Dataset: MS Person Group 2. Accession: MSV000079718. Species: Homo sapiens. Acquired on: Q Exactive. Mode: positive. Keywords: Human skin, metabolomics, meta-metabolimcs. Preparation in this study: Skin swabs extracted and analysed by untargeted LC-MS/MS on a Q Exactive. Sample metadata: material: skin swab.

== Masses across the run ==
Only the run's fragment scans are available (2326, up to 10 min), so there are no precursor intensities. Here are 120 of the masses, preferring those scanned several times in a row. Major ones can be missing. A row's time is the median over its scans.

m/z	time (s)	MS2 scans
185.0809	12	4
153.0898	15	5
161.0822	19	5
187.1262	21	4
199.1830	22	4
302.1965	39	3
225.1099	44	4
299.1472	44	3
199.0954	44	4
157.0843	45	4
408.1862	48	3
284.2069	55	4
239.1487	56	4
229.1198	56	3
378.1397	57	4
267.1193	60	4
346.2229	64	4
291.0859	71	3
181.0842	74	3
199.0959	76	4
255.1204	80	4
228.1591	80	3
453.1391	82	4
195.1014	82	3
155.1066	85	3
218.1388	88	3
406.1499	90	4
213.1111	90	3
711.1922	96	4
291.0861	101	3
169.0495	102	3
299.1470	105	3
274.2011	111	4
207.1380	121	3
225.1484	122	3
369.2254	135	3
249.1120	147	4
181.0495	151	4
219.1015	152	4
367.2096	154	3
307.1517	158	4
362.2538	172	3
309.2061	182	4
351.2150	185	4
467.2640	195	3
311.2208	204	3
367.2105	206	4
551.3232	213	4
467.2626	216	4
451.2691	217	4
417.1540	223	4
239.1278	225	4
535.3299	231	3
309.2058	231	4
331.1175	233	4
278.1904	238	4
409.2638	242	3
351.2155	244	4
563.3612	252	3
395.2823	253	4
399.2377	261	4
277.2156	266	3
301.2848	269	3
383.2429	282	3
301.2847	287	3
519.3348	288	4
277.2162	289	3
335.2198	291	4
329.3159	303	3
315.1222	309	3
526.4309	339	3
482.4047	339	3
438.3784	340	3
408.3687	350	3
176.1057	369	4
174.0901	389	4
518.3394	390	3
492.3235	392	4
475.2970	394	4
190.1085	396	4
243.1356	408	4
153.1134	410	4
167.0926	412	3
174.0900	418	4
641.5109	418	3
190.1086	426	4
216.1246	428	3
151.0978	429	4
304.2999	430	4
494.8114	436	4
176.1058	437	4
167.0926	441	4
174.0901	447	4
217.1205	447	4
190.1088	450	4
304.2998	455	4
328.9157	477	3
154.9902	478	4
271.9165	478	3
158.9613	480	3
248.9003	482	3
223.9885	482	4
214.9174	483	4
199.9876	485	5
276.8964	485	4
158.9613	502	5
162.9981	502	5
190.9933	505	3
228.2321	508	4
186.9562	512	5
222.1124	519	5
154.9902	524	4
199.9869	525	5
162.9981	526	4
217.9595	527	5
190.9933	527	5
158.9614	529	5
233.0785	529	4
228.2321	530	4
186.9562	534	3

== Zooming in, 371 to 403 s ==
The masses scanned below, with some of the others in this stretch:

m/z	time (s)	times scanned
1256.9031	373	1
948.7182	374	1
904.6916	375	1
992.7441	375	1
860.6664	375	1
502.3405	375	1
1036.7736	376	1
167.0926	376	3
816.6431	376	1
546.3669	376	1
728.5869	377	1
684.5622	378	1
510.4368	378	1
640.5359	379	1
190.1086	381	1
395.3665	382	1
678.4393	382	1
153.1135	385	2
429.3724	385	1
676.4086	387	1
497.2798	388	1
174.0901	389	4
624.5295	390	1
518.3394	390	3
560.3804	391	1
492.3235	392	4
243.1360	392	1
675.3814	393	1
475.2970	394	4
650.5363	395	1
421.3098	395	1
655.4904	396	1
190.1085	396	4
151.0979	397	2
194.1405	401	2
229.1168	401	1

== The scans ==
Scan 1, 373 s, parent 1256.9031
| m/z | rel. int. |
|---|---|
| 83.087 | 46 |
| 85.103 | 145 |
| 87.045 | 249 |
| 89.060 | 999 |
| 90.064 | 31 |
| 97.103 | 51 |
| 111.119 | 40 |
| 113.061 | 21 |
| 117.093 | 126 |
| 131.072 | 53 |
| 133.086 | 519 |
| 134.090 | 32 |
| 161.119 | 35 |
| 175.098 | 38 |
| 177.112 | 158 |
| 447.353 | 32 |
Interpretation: Fragments with one fitting formula: 89.060 C4H9O2+, 87.045 C4H7O2+.

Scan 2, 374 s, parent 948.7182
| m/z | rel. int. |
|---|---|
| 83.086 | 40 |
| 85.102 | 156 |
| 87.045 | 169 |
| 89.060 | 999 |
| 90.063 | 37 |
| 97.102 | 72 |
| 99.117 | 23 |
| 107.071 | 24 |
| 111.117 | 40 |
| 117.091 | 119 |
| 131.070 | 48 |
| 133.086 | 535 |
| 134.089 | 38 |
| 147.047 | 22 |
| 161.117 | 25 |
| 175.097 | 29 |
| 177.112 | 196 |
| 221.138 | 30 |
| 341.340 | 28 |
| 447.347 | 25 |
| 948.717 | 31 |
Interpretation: Ion C48H102NO16+, likely [M+NH4]+ of C48H98O16; structure open. Confidence 0.89.
Peak formulas, by exact mass:
- 948.717 C48H102NO16+ (precursor)
- 177.112 C8H17O4+
- 133.086 C6H13O3+
- 131.070 C6H11O3+
- 117.091 C6H13O2+
- 97.102 C7H13+
- 89.060 C4H9O2+
- 87.045 C4H7O2+
- 85.102 C6H13+
- 83.086 C6H11+
Chance of each structure for C48H98O16 [M+NH4]+:
- CCCCCCCCCCCCCCCCCCOCCOCCOCCOCCOCCOCCOCCOCCOCCOCCOCCOCCOCCOCCOCCO 0.48
- something else 0.52

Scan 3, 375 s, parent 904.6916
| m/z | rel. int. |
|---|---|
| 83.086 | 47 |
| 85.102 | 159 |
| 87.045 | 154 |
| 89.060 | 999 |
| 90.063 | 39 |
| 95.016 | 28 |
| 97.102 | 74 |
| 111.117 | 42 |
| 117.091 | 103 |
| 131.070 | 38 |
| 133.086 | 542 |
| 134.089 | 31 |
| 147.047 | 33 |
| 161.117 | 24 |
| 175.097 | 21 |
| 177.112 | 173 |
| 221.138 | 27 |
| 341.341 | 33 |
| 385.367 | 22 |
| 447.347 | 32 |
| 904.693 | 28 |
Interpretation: Ion C46H98NO15+, likely [M+NH4]+ of C46H94O15; structure open. Confidence 0.88.
Peak formulas, by exact mass:
- 904.693 C46H98NO15+ (precursor)
- 177.112 C8H17O4+
- 133.086 C6H13O3+
- 117.091 C6H13O2+
- 111.117 C8H15+
- 97.102 C7H13+
- 89.060 C4H9O2+
- 87.045 C4H7O2+
- 85.102 C6H13+
- 83.086 C6H11+
Chance of each structure for C46H94O15 [M+NH4]+:
- CCCCCCCCCCCCCCCCCCOCCOCCOCCOCCOCCOCCOCCOCCOCCOCCOCCOCCOCCOCCO 0.48
- something else 0.52

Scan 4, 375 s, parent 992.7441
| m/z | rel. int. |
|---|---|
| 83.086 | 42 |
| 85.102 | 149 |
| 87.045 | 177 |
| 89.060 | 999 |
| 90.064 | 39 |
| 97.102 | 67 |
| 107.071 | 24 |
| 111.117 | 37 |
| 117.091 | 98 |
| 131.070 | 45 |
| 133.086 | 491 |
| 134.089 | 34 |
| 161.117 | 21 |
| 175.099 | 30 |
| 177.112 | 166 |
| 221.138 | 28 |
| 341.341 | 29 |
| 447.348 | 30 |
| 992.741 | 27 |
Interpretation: Tentatively CCCCCCCCCCCCCCCCCCOCCOCCOCCOCCOCCOCCOCCOCCOCCOCCOCCOCCOCCOCCOCCOCCO or a related isomer (C50H102O17, [M+NH4]+). Confidence 0.53.
Peak formulas, by exact mass:
- 992.741 C50H106NO17+ (precursor)
- 177.112 C8H17O4+
- 133.086 C6H13O3+
- 131.070 C6H11O3+
- 117.091 C6H13O2+
- 97.102 C7H13+
- 89.060 C4H9O2+
- 87.045 C4H7O2+
- 85.102 C6H13+
- 83.086 C6H11+

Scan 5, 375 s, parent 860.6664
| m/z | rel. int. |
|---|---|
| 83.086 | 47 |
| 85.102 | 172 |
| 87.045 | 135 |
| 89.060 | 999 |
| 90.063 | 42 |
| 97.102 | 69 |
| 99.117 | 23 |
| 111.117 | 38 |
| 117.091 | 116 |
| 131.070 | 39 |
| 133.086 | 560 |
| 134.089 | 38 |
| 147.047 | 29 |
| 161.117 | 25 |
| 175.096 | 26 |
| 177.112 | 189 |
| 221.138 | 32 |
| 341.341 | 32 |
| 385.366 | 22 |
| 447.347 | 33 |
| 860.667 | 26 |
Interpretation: Tentatively CCCCCCCCCCCCCCCCCCOCCOCCOCCOCCOCCOCCOCCOCCOCCOCCOCCOCCOCCO or a related isomer (C44H90O14, [M+NH4]+). Confidence 0.59.
Peak formulas, by exact mass:
- 860.667 C44H94NO14+ (precursor)
- 177.112 C8H17O4+
- 133.086 C6H13O3+
- 117.091 C6H13O2+
- 97.102 C7H13+
- 89.060 C4H9O2+
- 87.045 C4H7O2+
- 85.102 C6H13+
- 83.086 C6H11+

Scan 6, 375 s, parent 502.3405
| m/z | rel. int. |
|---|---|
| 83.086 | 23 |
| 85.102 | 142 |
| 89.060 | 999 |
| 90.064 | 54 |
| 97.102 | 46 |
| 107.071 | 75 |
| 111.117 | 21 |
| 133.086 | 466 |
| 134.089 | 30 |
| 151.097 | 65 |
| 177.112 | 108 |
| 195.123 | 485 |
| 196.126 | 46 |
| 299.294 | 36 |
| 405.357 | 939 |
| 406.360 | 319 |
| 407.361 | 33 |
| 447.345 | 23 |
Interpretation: Tentatively CCCCCCCCCCCCCCCOCCOCCOCCOCCOS(=O)(=O)O or a related isomer (C23H48O8S, [M+NH4]+). Confidence 0.65.
Peak formulas, by exact mass:
- 405.357 C23H49O5+ loss of H3NO3S
- 195.123 C8H19O5+
- 177.112 C8H17O4+
- 151.097 C6H15O4+
- 133.086 C6H13O3+
- 107.071 C4H11O3+
- 97.102 C7H13+
- 89.060 C4H9O2+
- 85.102 C6H13+

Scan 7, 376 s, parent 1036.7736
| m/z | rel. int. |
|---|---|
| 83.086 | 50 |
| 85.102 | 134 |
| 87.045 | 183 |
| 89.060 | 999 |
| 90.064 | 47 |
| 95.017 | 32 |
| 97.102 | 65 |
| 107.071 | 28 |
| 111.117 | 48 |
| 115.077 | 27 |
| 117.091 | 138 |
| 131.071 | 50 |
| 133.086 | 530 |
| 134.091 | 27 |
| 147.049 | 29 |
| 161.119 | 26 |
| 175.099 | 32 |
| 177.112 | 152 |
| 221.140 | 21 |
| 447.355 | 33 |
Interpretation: Ion C52H110NO18+, likely [M+NH4]+ of C52H106O18; structure open. Confidence 0.84.
Peak formulas, by exact mass:
- 177.112 C8H17O4+
- 133.086 C6H13O3+
- 131.071 C6H11O3+
- 117.091 C6H13O2+
- 111.117 C8H15+
- 97.102 C7H13+
- 89.060 C4H9O2+
- 87.045 C4H7O2+
- 85.102 C6H13+
- 83.086 C6H11+
Chance of each structure for C52H106O18 [M+NH4]+:
- CCCCCCCCCCCCCCCCCCOCCOCCOCCOCCOCCOCCOCCOCCOCCOCCOCCOCCOCCOCCOCCOCCOCCO 0.48
- something else 0.52

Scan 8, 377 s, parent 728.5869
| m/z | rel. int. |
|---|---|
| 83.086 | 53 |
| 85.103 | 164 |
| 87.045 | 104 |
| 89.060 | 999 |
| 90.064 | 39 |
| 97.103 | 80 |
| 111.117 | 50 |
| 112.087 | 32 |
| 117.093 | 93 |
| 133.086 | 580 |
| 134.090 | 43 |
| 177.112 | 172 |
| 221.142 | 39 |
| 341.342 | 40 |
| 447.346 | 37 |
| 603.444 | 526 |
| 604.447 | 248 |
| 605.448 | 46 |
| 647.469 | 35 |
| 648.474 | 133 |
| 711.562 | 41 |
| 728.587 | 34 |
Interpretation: Tentatively CCCCCCCCCCCCCCCCCCOCCOCCOCCOCCOCCOCCOCCOCCOCCOCCO or a related isomer (C38H78O11, [M+NH4]+). This scan alone may not settle the call. Confidence 0.51.
Peak formulas, by exact mass:
- 728.587 C38H82NO11+ (precursor)
- 711.562 C38H79O11+ loss of NH3
- 341.342 C22H45O2+
- 111.117 C8H15+
- 87.045 C4H7O2+
- 83.086 C6H11+
Chance of each structure for C38H78O11 [M+NH4]+:
- CCCCCCCCCCCCCCCCCCOCCOCCOCCOCCOCCOCCOCCOCCOCCOCCO 0.35
- something else 0.65

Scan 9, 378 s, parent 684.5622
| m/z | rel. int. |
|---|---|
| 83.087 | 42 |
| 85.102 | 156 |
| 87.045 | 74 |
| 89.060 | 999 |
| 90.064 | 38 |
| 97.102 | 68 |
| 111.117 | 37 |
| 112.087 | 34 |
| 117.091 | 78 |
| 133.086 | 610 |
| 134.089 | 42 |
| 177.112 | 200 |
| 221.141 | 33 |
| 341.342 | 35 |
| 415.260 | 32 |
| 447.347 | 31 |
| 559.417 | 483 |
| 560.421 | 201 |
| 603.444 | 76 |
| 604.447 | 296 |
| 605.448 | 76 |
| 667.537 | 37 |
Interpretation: Ion C36H78NO10+, likely [M+NH4]+ of C36H74O10; structure open. Confidence 0.79.
Peak formulas, by exact mass:
- 117.091 C6H13O2+
- 97.102 C7H13+
- 85.102 C6H13+
Chance of each structure for C36H74O10 [M+NH4]+:
- CCCCCCCCCCCCCCCCCCOCCOCCOCCOCCOCCOCCOCCOCCOCCO 0.44
- something else 0.56

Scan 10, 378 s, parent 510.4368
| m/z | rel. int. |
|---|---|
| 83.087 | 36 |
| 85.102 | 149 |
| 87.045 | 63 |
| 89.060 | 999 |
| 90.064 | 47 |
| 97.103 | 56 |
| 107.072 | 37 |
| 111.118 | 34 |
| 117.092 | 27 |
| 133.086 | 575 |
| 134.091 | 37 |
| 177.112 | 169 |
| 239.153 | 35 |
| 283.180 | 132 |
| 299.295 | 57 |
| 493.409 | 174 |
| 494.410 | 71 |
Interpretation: Tentatively CCCCCCCCCCCCCCCOCCOCCOCCOCCOCCOCCO or a related isomer (C27H56O7, [M+NH4]+). Confidence 0.51. Likely class: Organooxygen compounds.
Peak formulas, by exact mass:
- 493.409 C27H57O7+ loss of NH3
- 87.045 C4H7O2+
- 85.102 C6H13+

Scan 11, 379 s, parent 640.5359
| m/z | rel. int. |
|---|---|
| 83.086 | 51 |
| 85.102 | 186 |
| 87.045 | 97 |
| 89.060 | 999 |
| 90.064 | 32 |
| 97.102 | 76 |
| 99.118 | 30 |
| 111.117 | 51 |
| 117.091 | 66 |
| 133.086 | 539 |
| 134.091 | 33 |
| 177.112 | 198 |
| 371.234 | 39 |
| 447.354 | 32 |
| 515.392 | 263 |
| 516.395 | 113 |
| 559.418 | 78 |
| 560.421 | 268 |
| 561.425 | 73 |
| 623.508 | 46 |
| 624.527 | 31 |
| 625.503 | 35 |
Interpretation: Ion C34H74NO9+, likely [M+NH4]+ of C34H70O9; structure open. Confidence 0.75. Likely class: Organooxygen compounds.
Peak formulas, by exact mass:
- 623.508 C34H71O9+ loss of NH3
- 117.091 C6H13O2+
- 111.117 C8H15+
- 97.102 C7H13+
- 87.045 C4H7O2+
- 85.102 C6H13+
- 83.086 C6H11+
Chance of each structure for C34H70O9 [M+NH4]+:
- CCCCCCCCCCCCCCCCCCOCCOCCOCCOCCOCCOCCOCCOCCO 0.29
- CCCCCCCCCCCCCCCOCC(C)OCC(C)OCC(C)OCCOCCOCCOCCOCCO 0.07
- CCCCCCCCCCCCCCCCOCC(C)OCC(C)OCCOCCOCCOCCOCCOCCO 0.04
- something else 0.60

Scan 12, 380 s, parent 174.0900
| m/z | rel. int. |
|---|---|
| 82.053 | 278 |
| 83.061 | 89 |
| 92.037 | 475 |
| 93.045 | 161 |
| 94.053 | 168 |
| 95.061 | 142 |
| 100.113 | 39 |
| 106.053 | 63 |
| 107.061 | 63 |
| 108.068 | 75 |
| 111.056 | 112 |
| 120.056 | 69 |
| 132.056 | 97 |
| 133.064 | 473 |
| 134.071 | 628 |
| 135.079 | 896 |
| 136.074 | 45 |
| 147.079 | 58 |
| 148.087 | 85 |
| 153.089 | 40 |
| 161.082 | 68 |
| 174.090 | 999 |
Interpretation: Fragments with one fitting formula: 134.071 C7H8N3+, 132.056 C7H6N3+, 120.056 C6H6N3+, 107.061 C6H7N2+.

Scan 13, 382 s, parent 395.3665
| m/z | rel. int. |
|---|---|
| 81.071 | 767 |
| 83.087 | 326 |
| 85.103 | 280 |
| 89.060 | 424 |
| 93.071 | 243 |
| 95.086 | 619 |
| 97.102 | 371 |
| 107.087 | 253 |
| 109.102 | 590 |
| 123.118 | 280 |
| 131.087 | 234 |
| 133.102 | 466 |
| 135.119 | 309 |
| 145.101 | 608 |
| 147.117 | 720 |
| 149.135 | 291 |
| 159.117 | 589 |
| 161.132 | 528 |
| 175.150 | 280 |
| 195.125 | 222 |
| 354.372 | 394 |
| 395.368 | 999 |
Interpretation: Ion C29H47+, likely [M+H-2H2O]+ of C29H50O2; structure open. Confidence 0.82. Likely class: Steroids and steroid derivatives.
Peak formulas, by exact mass:
- 395.368 C29H47+ (precursor)
- 161.132 C12H17+
- 159.117 C12H15+
- 147.117 C11H15+
- 145.101 C11H13+
- 133.102 C10H13+
- 109.102 C8H13+
- 97.102 C7H13+
- 95.086 C7H11+
- 81.071 C6H9+

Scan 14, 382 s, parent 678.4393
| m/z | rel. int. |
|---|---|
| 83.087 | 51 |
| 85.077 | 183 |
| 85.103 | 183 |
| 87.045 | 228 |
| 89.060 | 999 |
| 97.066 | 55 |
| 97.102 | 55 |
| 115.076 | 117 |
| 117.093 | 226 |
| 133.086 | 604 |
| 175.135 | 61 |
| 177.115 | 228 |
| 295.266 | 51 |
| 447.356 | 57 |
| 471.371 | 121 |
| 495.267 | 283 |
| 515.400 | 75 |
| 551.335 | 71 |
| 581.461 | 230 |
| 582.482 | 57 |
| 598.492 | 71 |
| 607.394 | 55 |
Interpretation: Fragments with one fitting formula: 133.086 C6H13O3+, 89.060 C4H9O2+, 87.045 C4H7O2+.

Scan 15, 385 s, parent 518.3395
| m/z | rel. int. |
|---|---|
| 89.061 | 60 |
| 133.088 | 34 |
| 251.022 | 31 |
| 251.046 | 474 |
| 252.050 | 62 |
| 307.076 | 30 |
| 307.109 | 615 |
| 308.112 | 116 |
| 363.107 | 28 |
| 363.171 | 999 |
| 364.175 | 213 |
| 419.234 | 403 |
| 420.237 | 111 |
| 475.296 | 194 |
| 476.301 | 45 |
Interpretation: Best ion formula, uncertain: C30H49NO4P+. Confidence 0.70.
Peak formulas, by exact mass:
- 475.296 C28H44O4P+ loss of C2H5N
- 419.234 C24H36O4P+ loss of C6H13N
- 363.171 C20H28O4P+
- 307.109 C16H20O4P+
- 251.046 C12H12O4P+

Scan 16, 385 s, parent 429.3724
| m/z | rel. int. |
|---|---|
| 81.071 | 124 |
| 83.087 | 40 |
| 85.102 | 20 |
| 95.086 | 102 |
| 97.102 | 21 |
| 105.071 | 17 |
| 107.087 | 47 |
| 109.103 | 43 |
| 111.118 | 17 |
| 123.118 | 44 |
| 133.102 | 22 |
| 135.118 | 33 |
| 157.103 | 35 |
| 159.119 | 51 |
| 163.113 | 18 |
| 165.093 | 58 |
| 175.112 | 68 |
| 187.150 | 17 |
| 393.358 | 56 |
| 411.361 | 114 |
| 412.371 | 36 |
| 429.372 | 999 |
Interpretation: The ion is C29H49O2+. This scan alone may not settle the call.

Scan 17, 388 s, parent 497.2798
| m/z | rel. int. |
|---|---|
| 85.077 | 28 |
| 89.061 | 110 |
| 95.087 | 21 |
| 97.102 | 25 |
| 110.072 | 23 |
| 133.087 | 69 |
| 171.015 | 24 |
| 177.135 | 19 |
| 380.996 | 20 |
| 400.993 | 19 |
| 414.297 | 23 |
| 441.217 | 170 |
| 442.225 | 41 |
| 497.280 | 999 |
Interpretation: The ion is C28H43NaO4P+. This ion alone may not settle the call.

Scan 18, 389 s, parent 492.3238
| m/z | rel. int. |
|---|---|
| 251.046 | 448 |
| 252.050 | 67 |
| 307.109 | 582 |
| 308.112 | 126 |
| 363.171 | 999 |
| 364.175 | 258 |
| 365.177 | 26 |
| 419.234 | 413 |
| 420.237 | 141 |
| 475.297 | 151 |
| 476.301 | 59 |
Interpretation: [M+NH4]+ of C28H43O4P; best candidate, uncertain: bis(2,4-ditert-butylphenyl) hydrogen phosphate, CC(C)(C)c1ccc(OP(=O)(O)Oc2ccc(C(C)(C)C)cc2C(C)(C)C)c(C(C)(C)C)c1. Confidence 0.64. Likely class: Organic phosphoric acids and derivatives.
Peak formulas, by exact mass:
- 475.297 C28H44O4P+ loss of NH3
- 419.234 C24H36O4P+ loss of C4H11N
- 363.171 C20H28O4P+
- 307.109 C16H20O4P+
- 251.046 C12H12O4P+
Chance of each structure for C28H43O4P [M+NH4]+:
- bis(2,4-ditert-butylphenyl) hydrogen phosphate, CC(C)(C)c1ccc(OP(=O)(O)Oc2ccc(C(C)(C)C)cc2C(C)(C)C)c(C(C)(C)C)c1 0.64
- bis(2,6-ditert-butylphenyl) hydrogen phosphate, CC(C)(C)c1cccc(C(C)(C)C)c1OP(=O)(O)Oc1c(C(C)(C)C)cccc1C(C)(C)C 0.04
- bis(3,5-ditert-butylphenyl) hydrogen phosphate, CC(C)(C)c1cc(OP(=O)(O)Oc2cc(C(C)(C)C)cc(C(C)(C)C)c2)cc(C(C)(C)C)c1 0.03
- something else 0.29

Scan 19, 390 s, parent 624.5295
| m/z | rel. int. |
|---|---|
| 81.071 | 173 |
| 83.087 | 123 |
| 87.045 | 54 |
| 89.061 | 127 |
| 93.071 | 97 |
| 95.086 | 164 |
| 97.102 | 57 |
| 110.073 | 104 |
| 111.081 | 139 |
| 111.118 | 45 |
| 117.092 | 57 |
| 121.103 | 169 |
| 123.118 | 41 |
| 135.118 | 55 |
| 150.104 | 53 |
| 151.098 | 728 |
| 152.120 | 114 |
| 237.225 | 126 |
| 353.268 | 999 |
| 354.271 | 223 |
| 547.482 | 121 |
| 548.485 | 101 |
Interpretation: Fragments with one fitting formula: 111.081 C7H11O+, 95.086 C7H11+.

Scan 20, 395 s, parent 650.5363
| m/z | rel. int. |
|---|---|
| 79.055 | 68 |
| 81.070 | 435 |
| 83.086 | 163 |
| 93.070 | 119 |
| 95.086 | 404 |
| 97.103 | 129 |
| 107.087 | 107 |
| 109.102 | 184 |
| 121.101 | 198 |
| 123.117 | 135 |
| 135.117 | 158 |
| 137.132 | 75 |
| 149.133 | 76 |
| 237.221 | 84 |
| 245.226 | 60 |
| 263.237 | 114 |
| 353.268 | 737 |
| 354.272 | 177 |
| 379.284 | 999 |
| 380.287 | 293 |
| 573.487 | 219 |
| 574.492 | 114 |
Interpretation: Best ion formula, uncertain: C39H72NO6+.
Peak formulas, by exact mass:
- 573.487 C37H65O4+ loss of C2H7NO2
- 379.284 C23H39O4+
- 353.268 C21H37O4+
- 263.237 C18H31O+
- 237.221 C16H29O+
- 149.133 C11H17+
- 137.132 C10H17+
- 135.117 C10H15+
- 123.117 C9H15+
- 109.102 C8H13+
- 95.086 C7H11+
- 93.070 C7H9+
- 83.086 C6H11+
- 81.070 C6H9+
- 79.055 C6H7+

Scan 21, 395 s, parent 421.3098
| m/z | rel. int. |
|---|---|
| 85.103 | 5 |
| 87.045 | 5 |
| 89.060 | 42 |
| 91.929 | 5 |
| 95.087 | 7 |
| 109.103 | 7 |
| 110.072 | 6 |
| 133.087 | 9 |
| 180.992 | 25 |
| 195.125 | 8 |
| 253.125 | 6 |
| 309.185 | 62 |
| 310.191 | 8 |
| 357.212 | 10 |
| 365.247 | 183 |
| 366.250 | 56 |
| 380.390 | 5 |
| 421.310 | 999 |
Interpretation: Neutral losses: C4H8 to 365.247. Fragments with one fitting formula: 89.060 C4H9O2+.

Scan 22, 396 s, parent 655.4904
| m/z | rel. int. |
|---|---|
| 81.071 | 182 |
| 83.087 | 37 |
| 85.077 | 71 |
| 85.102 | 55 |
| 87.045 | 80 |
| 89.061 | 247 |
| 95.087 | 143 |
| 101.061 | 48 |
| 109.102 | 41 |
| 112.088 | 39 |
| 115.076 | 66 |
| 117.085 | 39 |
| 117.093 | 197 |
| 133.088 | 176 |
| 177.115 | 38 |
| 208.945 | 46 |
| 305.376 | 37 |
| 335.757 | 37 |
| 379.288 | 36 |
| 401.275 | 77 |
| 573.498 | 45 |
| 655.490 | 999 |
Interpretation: The ion is C39H68NaO6+. This ion alone may not settle the call.

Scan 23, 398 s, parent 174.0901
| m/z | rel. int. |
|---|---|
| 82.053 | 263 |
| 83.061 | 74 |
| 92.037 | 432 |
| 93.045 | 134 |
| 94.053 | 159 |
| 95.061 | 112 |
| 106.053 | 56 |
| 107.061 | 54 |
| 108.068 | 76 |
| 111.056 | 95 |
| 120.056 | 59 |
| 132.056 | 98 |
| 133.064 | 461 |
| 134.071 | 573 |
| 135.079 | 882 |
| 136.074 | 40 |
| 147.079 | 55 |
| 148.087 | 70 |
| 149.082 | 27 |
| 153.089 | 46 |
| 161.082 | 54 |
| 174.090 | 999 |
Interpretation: Fragments with one fitting formula: 134.071 C7H8N3+, 132.056 C7H6N3+, 120.056 C6H6N3+, 107.061 C6H7N2+.

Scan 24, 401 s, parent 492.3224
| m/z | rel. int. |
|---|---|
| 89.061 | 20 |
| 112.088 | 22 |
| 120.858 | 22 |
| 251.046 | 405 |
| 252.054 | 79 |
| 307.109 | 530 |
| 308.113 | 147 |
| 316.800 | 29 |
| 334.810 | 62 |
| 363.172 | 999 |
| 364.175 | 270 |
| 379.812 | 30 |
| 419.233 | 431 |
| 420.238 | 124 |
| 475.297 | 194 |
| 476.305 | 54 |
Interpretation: [M+NH4]+ of C28H43O4P; best candidate, uncertain: bis(2,4-ditert-butylphenyl) hydrogen phosphate, CC(C)(C)c1ccc(OP(=O)(O)Oc2ccc(C(C)(C)C)cc2C(C)(C)C)c(C(C)(C)C)c1. Confidence 0.63.
Peak formulas, by exact mass:
- 475.297 C28H44O4P+ loss of NH3
- 363.172 C20H28O4P+
- 307.109 C16H20O4P+
- 251.046 C12H12O4P+
Chance of each structure for C28H43O4P [M+NH4]+:
- bis(2,4-ditert-butylphenyl) hydrogen phosphate, CC(C)(C)c1ccc(OP(=O)(O)Oc2ccc(C(C)(C)C)cc2C(C)(C)C)c(C(C)(C)C)c1 0.63
- bis(2,6-ditert-butylphenyl) hydrogen phosphate, CC(C)(C)c1cccc(C(C)(C)C)c1OP(=O)(O)Oc1c(C(C)(C)C)cccc1C(C)(C)C 0.04
- bis(3,5-ditert-butylphenyl) hydrogen phosphate, CC(C)(C)c1cc(OP(=O)(O)Oc2cc(C(C)(C)C)cc(C(C)(C)C)c2)cc(C(C)(C)C)c1 0.03
- something else 0.30

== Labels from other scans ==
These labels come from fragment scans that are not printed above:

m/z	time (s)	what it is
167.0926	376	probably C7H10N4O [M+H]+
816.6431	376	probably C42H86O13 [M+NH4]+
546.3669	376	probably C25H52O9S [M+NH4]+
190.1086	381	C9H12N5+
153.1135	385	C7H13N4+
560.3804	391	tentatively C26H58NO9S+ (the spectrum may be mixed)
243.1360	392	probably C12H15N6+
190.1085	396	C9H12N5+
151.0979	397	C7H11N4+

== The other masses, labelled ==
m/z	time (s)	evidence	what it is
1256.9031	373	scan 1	unassigned
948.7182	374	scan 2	probably C48H98O16 [M+NH4]+
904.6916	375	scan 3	probably C46H94O15 [M+NH4]+
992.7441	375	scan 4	tentatively CCCCCCCCCCCCCCCCCCOCCOCCOCCOCCOCCOCCOCCOCCOCCOCCOCCOCCOCCOCCOCCOCCO or an isomer, C50H102O17 [M+NH4]+, usually a lab contaminant
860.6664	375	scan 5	tentatively CCCCCCCCCCCCCCCCCCOCCOCCOCCOCCOCCOCCOCCOCCOCCOCCOCCOCCOCCO or an isomer, C44H90O14 [M+NH4]+, usually a lab contaminant
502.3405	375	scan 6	tentatively CCCCCCCCCCCCCCCOCCOCCOCCOCCOS(=O)(=O)O or an isomer, C23H48O8S [M+NH4]+, usually a lab contaminant
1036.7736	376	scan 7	probably C52H106O18 [M+NH4]+
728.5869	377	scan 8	tentatively CCCCCCCCCCCCCCCCCCOCCOCCOCCOCCOCCOCCOCCOCCOCCOCCO or an isomer, C38H78O11 [M+NH4]+, usually a lab contaminant
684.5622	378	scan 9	probably C36H74O10 [M+NH4]+
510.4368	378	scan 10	tentatively CCCCCCCCCCCCCCCOCCOCCOCCOCCOCCOCCO or an isomer, C27H56O7 [M+NH4]+, usually a lab contaminant
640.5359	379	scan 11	probably C34H70O9 [M+NH4]+
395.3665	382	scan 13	probably C29H50O2 [M+H-2H2O]+
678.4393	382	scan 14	unassigned
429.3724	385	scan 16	probably C29H49O2+
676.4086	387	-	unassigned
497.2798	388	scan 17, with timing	probably [M+Na]+ of the molecule that gives 492.3235 (C28H43O4P), usually a lab contaminant
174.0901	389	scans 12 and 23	unassigned
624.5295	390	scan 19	unassigned
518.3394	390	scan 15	tentatively C30H49NO4P+
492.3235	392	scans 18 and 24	tentatively bis(2,4-ditert-butylphenyl) hydrogen phosphate, C28H43O4P [M+NH4]+, usually a lab contaminant
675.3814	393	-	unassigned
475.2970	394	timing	probably [M+H]+ of the molecule that gives 492.3235 (C28H43O4P), usually a lab contaminant
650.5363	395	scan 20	tentatively C39H72NO6+
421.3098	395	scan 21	unassigned
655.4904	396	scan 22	probably C39H68NaO6+
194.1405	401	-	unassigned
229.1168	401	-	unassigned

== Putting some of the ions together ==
- At 392 s, 3 masses probably come from one molecule, tentatively bis(2,4-ditert-butylphenyl) hydrogen phosphate (C28H43O4P), usually a lab contaminant: 492.3235 [M+NH4]+, 475.2970 [M+H]+ and 497.2798 [M+Na]+.